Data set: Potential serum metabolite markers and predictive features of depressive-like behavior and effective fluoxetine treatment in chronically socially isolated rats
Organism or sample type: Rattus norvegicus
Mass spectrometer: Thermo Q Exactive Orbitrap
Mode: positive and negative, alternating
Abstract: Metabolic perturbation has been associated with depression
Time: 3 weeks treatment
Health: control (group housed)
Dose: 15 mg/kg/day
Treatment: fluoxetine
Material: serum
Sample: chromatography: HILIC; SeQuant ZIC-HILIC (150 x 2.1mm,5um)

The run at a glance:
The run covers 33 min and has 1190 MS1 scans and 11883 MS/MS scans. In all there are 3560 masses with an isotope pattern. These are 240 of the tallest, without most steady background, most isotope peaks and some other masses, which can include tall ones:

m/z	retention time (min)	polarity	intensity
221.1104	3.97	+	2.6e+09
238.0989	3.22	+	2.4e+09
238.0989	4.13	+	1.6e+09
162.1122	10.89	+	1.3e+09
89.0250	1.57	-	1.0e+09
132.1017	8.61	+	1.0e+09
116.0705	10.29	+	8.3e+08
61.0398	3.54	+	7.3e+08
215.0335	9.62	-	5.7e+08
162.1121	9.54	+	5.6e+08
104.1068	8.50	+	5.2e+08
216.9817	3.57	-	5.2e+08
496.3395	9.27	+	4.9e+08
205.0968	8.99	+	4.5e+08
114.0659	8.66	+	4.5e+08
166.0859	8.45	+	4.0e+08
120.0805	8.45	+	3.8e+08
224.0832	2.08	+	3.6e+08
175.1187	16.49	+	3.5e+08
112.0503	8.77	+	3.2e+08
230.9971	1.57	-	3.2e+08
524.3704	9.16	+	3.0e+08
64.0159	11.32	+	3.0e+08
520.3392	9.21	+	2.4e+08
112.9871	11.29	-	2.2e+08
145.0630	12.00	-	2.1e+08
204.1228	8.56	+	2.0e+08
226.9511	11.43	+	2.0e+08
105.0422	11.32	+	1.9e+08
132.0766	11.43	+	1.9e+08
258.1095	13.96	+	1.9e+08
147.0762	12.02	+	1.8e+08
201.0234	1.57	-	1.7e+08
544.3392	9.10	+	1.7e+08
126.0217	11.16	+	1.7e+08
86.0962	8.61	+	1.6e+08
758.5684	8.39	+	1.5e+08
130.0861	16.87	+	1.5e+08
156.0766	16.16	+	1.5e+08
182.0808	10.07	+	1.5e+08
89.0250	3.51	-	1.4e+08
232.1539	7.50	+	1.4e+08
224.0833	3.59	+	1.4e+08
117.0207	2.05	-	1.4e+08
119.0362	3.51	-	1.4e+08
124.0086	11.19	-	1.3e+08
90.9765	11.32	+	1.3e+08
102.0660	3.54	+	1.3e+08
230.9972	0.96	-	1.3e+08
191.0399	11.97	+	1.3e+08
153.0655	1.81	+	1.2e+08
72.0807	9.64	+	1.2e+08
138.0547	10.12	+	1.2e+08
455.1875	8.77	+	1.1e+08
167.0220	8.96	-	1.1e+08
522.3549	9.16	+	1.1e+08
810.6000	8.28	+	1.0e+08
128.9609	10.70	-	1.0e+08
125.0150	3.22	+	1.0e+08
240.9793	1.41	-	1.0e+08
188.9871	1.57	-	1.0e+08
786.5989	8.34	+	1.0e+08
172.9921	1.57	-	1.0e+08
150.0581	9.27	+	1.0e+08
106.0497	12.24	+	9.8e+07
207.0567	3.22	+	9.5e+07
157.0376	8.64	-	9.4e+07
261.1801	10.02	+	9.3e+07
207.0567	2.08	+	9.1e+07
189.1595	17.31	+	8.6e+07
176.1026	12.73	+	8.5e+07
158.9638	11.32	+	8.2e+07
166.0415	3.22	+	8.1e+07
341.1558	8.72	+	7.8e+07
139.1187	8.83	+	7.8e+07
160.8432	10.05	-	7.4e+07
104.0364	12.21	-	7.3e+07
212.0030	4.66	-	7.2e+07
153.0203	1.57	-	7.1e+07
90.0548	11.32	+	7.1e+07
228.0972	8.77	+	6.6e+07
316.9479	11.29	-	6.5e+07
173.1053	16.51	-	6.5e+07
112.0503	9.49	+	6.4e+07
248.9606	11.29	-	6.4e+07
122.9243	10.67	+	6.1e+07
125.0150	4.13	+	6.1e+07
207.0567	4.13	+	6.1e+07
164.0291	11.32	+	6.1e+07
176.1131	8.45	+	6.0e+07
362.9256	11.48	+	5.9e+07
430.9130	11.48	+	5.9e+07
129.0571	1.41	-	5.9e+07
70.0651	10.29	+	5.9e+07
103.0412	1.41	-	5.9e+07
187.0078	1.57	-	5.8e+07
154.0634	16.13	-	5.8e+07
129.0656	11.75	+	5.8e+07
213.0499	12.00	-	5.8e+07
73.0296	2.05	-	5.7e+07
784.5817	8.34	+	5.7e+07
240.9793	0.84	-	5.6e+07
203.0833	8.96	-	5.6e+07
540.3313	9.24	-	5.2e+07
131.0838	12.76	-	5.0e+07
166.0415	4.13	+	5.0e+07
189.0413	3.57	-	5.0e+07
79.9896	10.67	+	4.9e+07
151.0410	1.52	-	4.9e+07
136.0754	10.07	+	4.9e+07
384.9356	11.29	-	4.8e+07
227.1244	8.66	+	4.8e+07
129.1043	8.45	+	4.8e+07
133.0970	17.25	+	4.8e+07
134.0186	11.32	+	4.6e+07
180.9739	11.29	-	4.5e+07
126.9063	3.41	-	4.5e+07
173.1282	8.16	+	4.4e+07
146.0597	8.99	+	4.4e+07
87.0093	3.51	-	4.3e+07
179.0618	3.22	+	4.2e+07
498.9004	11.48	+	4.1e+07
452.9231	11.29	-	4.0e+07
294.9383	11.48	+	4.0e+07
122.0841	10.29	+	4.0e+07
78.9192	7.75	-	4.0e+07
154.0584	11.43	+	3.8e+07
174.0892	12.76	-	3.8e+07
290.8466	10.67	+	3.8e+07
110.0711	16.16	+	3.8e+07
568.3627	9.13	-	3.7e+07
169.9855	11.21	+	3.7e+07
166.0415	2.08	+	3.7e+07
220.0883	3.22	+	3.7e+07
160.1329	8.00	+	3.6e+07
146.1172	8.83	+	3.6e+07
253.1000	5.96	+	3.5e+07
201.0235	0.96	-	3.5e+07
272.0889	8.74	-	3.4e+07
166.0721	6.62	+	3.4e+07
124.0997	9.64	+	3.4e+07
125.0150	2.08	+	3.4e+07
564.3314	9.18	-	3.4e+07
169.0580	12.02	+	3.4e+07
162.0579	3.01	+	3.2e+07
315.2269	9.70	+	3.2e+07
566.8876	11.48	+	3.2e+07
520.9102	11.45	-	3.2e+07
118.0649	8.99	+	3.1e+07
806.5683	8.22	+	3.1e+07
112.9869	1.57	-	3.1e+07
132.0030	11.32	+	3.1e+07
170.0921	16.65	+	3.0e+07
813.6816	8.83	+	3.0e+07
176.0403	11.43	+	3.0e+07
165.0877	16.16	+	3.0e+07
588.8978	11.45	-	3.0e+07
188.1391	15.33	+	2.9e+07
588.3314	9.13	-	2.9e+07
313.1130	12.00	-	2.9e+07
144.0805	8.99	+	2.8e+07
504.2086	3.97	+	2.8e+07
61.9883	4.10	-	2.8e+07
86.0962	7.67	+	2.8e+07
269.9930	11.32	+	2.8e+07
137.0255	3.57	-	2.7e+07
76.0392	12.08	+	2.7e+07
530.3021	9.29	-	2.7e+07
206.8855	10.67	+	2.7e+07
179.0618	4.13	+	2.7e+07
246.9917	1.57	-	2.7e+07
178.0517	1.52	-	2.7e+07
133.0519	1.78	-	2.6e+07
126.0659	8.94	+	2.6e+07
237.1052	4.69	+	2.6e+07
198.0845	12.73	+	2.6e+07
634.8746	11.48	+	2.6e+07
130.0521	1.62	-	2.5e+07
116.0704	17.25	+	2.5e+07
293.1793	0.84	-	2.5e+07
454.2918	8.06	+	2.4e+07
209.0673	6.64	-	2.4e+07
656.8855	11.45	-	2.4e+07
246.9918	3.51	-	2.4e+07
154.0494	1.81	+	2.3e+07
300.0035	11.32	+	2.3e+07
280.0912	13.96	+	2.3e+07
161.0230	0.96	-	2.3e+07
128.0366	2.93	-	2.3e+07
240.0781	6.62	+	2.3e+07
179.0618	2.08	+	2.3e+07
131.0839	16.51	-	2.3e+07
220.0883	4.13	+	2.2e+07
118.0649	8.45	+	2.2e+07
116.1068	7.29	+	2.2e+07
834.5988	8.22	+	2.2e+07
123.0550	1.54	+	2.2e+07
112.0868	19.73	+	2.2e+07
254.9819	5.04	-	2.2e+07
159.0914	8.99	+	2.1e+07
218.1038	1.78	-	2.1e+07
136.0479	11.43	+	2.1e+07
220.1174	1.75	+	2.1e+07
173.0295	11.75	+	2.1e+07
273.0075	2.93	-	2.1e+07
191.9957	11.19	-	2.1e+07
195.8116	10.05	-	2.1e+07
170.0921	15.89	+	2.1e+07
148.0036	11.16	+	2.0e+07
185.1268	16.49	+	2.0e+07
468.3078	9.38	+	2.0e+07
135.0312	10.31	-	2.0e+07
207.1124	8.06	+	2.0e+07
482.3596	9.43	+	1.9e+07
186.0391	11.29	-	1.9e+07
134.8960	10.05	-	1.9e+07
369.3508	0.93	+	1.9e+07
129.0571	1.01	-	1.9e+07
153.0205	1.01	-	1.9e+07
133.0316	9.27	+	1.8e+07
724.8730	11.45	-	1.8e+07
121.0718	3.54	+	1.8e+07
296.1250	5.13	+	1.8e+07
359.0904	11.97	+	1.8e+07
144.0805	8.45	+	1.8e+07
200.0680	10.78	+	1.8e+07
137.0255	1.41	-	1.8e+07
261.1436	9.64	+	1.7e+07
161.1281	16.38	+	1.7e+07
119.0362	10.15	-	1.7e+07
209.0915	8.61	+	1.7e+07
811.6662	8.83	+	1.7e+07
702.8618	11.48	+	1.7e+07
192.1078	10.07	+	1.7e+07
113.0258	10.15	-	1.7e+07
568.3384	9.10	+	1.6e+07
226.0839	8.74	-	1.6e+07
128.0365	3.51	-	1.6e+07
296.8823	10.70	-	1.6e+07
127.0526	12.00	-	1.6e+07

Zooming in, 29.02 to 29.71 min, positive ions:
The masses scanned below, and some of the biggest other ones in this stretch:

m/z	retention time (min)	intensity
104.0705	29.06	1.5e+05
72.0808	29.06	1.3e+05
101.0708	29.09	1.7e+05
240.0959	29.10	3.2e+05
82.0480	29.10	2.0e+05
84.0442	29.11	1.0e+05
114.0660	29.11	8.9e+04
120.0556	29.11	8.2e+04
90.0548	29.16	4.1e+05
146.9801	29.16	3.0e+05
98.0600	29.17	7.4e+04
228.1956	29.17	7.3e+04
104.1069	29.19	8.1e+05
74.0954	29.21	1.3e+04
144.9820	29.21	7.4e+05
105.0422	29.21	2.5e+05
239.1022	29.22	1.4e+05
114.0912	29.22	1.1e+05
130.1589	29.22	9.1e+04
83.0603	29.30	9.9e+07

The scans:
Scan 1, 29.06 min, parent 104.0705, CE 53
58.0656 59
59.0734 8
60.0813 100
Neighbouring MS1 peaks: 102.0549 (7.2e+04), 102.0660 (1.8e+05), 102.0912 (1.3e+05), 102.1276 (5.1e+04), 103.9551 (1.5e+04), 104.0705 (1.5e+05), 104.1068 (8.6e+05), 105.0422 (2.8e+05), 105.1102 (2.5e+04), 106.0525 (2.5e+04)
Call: Likely formula C4H9NO2 ([M+H]+, ion C4H10NO2+). The spectrum may be mixed.
Peak formulas, by exact mass:
58.0656 C3H8N+ loss of CH2O2
60.0813 C3H10N+ loss of CO2

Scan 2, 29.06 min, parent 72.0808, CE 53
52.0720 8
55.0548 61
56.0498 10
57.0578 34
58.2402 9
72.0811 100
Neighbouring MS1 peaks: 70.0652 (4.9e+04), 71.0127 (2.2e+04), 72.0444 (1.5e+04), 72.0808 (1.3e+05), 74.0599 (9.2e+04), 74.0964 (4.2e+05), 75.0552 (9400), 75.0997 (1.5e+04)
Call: Likely formula C4H9N ([M+H]+, ion C4H10N+).
Peak formulas, by exact mass:
55.0548 C4H7+ loss of NH3
56.0498 C3H6N+ loss of CH4
72.0811 C4H10N+ precursor

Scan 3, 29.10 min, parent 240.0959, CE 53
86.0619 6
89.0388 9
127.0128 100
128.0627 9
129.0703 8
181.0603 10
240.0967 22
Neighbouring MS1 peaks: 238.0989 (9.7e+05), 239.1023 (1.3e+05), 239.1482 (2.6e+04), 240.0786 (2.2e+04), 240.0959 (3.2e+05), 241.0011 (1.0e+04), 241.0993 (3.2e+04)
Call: Composition C13H17ClNO+; not identified further. The selected precursor is its M+2 isotope peak.

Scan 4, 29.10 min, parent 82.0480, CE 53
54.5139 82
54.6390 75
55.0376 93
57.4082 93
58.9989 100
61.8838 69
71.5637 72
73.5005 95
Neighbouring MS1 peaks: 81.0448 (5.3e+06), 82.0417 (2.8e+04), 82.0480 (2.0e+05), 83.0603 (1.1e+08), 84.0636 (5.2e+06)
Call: Composition C4H5N2+; not identified further. The selected precursor is its M+1 isotope peak.

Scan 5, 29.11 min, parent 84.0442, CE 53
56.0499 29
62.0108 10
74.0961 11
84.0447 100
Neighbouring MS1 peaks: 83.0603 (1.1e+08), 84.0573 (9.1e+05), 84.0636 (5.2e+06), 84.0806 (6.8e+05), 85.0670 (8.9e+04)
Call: Likely formula C4H5NO ([M+H]+, ion C4H6NO+). The spectrum may be mixed.
Peak formulas, by exact mass:
56.0499 C3H6N+ loss of CO
84.0447 C4H6NO+ precursor

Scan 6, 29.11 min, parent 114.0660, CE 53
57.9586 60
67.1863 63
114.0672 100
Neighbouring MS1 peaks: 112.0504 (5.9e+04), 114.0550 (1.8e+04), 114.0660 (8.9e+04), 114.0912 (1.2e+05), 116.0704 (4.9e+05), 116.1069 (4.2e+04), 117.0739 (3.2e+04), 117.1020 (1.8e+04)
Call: Ion formula probably C4H8N3O+. A better scan would help confirm this. The spectrum may be mixed.

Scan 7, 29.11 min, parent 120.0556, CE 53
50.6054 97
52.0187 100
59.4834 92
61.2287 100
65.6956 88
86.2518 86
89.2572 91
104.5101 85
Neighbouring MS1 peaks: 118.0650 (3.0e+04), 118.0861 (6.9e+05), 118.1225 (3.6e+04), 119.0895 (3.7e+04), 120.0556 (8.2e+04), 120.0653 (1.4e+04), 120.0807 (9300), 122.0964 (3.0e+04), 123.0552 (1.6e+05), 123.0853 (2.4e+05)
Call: Ion formula probably C6H6N3+. A better scan would help confirm this. Some main peaks are unassigned, so the spectrum may be mixed.

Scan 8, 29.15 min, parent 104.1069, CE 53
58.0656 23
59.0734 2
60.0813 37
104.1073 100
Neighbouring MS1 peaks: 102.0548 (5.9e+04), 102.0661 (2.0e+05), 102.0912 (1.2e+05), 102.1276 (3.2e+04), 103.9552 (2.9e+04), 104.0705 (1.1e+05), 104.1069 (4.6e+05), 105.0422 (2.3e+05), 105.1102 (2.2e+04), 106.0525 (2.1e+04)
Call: Tentatively Choline, C[N+](C)(C)CCO (C5H14NO, [M]+). Likely class: Organonitrogen compounds.
Candidates for C5H14NO [M]+, with the chance of each:
Choline, C[N+](C)(C)CCO, p=0.67
not listed, p=0.33
Peak formulas, by exact mass:
58.0656 C3H8N+ loss of C2H6O
60.0813 C3H10N+ loss of C2H4O
104.1073 C5H14NO+ precursor

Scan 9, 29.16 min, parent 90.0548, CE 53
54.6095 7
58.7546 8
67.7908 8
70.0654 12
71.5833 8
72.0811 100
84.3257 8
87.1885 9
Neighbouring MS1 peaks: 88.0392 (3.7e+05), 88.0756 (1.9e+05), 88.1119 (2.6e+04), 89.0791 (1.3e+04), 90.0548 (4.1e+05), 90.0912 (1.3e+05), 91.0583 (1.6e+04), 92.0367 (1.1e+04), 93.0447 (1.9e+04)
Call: Composition C3H8NO2+; not identified further. Some main peaks are unassigned, so the spectrum may be mixed.

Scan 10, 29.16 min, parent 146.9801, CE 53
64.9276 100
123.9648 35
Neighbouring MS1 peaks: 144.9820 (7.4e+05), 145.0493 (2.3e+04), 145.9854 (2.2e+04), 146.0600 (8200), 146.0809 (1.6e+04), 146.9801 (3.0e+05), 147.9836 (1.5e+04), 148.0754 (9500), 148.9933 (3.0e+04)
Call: Likely inorganic or metal-containing ion.

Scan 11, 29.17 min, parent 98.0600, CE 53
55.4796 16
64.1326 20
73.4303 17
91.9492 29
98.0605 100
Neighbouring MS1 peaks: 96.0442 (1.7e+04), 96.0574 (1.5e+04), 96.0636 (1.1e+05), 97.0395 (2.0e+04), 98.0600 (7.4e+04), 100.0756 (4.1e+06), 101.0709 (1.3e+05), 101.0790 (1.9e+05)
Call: Composition C5H8NO+; not identified further. A better scan would help confirm this.

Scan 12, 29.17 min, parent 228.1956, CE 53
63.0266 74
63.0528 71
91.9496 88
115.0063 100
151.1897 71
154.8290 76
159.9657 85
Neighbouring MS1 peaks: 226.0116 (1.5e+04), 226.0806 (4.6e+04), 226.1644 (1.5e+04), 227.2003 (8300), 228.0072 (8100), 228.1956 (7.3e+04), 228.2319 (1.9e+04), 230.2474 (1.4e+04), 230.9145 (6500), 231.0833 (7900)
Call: Ion formula probably C13H26NO2+. Some main peaks are unassigned, so the spectrum may be mixed.

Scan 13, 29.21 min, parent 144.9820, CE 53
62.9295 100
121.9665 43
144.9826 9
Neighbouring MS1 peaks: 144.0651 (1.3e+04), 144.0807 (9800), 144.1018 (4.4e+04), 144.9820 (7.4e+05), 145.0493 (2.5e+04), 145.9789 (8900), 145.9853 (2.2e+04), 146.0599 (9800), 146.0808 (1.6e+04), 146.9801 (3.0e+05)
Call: Likely inorganic or metal-containing ion.

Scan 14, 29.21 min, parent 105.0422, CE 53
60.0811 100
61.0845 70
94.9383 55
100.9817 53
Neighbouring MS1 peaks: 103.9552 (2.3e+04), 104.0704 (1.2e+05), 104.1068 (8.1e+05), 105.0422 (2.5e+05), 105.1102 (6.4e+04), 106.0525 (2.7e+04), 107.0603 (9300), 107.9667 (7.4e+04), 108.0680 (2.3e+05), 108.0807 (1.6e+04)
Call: Composition C4H6N2Na+; not identified further. Another ion of the same compound would help confirm this. Some main peaks are unassigned, so the spectrum may be mixed.

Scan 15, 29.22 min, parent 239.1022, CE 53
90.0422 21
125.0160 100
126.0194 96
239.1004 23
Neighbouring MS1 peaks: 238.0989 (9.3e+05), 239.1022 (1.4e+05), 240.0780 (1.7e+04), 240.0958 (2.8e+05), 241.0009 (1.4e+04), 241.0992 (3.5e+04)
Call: Likely formula C11H14N2O4 ([M+H]+, ion C11H15N2O4+). A better scan would help confirm this.
Peak formulas, by exact mass:
126.0194 C5H4NO3+

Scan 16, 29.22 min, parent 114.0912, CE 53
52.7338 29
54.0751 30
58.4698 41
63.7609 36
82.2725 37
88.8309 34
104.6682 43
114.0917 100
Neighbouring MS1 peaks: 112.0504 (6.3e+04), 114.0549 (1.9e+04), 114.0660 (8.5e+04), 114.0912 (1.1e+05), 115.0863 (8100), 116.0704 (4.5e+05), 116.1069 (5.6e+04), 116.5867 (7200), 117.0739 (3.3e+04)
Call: Ion formula probably C6H12NO+. A better scan would help confirm this. Some main peaks are unassigned, so the spectrum may be mixed.

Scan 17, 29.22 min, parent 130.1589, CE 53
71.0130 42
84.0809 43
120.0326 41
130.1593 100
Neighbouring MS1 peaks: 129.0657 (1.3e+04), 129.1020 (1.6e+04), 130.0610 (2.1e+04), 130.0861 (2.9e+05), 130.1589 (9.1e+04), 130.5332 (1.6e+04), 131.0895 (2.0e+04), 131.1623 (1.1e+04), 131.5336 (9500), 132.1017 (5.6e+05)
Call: Ion formula probably C8H20N+. Some main peaks are unassigned, so the spectrum may be mixed. The spectrum may be mixed.

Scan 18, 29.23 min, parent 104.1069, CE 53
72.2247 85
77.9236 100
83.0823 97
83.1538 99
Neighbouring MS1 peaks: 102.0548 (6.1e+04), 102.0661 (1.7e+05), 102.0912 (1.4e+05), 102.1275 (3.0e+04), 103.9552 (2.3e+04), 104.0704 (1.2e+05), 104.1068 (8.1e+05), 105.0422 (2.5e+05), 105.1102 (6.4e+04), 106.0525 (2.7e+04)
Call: Composition C5H14NO+; not identified further. A better scan would help confirm this. Some main peaks are unassigned, so the spectrum may be mixed.

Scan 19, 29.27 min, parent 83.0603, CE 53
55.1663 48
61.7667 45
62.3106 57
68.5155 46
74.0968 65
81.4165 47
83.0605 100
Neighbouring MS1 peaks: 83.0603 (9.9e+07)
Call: Composition C4H7N2+; not identified further. A better scan would help confirm this. Some main peaks are unassigned, so the spectrum may be mixed.

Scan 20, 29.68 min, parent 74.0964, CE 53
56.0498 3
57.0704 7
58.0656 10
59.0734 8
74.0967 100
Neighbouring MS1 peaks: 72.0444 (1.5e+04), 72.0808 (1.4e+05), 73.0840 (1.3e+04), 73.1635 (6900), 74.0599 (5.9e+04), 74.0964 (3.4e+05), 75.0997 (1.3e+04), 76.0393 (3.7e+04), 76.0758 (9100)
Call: Composition C4H12N+; not identified further.
Peak formulas, by exact mass:
57.0704 C4H9+ loss of NH3
58.0656 C3H8N+ loss of CH4
74.0967 C4H12N+ precursor

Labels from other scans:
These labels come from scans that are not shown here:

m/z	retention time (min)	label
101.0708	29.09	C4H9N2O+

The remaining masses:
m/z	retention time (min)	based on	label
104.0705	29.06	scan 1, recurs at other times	probably C4H9NO2 [M+H]+ (the spectrum may be mixed) (perhaps background, or a peak's tail)
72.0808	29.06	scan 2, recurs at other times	probably C4H9N [M+H]+ (perhaps background, or a peak's tail)
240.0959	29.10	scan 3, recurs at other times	perhaps an isotope peak of C13H17ClNO+ (perhaps background, or a peak's tail)
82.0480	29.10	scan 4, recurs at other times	perhaps an isotope peak of C4H5N2+ (perhaps background, or a peak's tail)
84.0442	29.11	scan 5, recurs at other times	probably C4H5NO [M+H]+ (the spectrum may be mixed) (perhaps background, or a peak's tail)
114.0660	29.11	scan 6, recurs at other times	tentatively C4H8N3O+ (the spectrum may be mixed) (perhaps background, or a peak's tail)
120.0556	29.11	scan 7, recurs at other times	tentatively C6H6N3+ (the spectrum may be mixed) (perhaps background, or a peak's tail)
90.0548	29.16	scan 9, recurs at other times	probably C3H8NO2+ (the spectrum may be mixed) (perhaps background, or a peak's tail)
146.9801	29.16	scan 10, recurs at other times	probably an inorganic or metal-containing ion (perhaps background, or a peak's tail)
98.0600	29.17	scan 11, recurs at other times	probably C5H8NO+ (perhaps background, or a peak's tail)
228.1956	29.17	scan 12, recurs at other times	tentatively C13H26NO2+ (the spectrum may be mixed) (perhaps background, or a peak's tail)
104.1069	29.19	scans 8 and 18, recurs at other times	tentatively Choline, C5H14NO [M]+ (perhaps background, or a peak's tail)
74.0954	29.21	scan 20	C4H12N+
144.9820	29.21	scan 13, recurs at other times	probably an inorganic or metal-containing ion (perhaps background, or a peak's tail)
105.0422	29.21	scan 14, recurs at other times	probably C4H6N2Na+ (the spectrum may be mixed) (perhaps background, or a peak's tail)
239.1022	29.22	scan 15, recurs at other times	probably C11H14N2O4 [M+H]+ (perhaps background, or a peak's tail)
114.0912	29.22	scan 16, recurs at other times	tentatively C6H12NO+ (the spectrum may be mixed) (perhaps background, or a peak's tail)
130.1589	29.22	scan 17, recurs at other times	tentatively C8H20N+ (the spectrum may be mixed) (perhaps background, or a peak's tail)
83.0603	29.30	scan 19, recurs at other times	probably C4H7N2+ (the spectrum may be mixed) (perhaps background, or a peak's tail)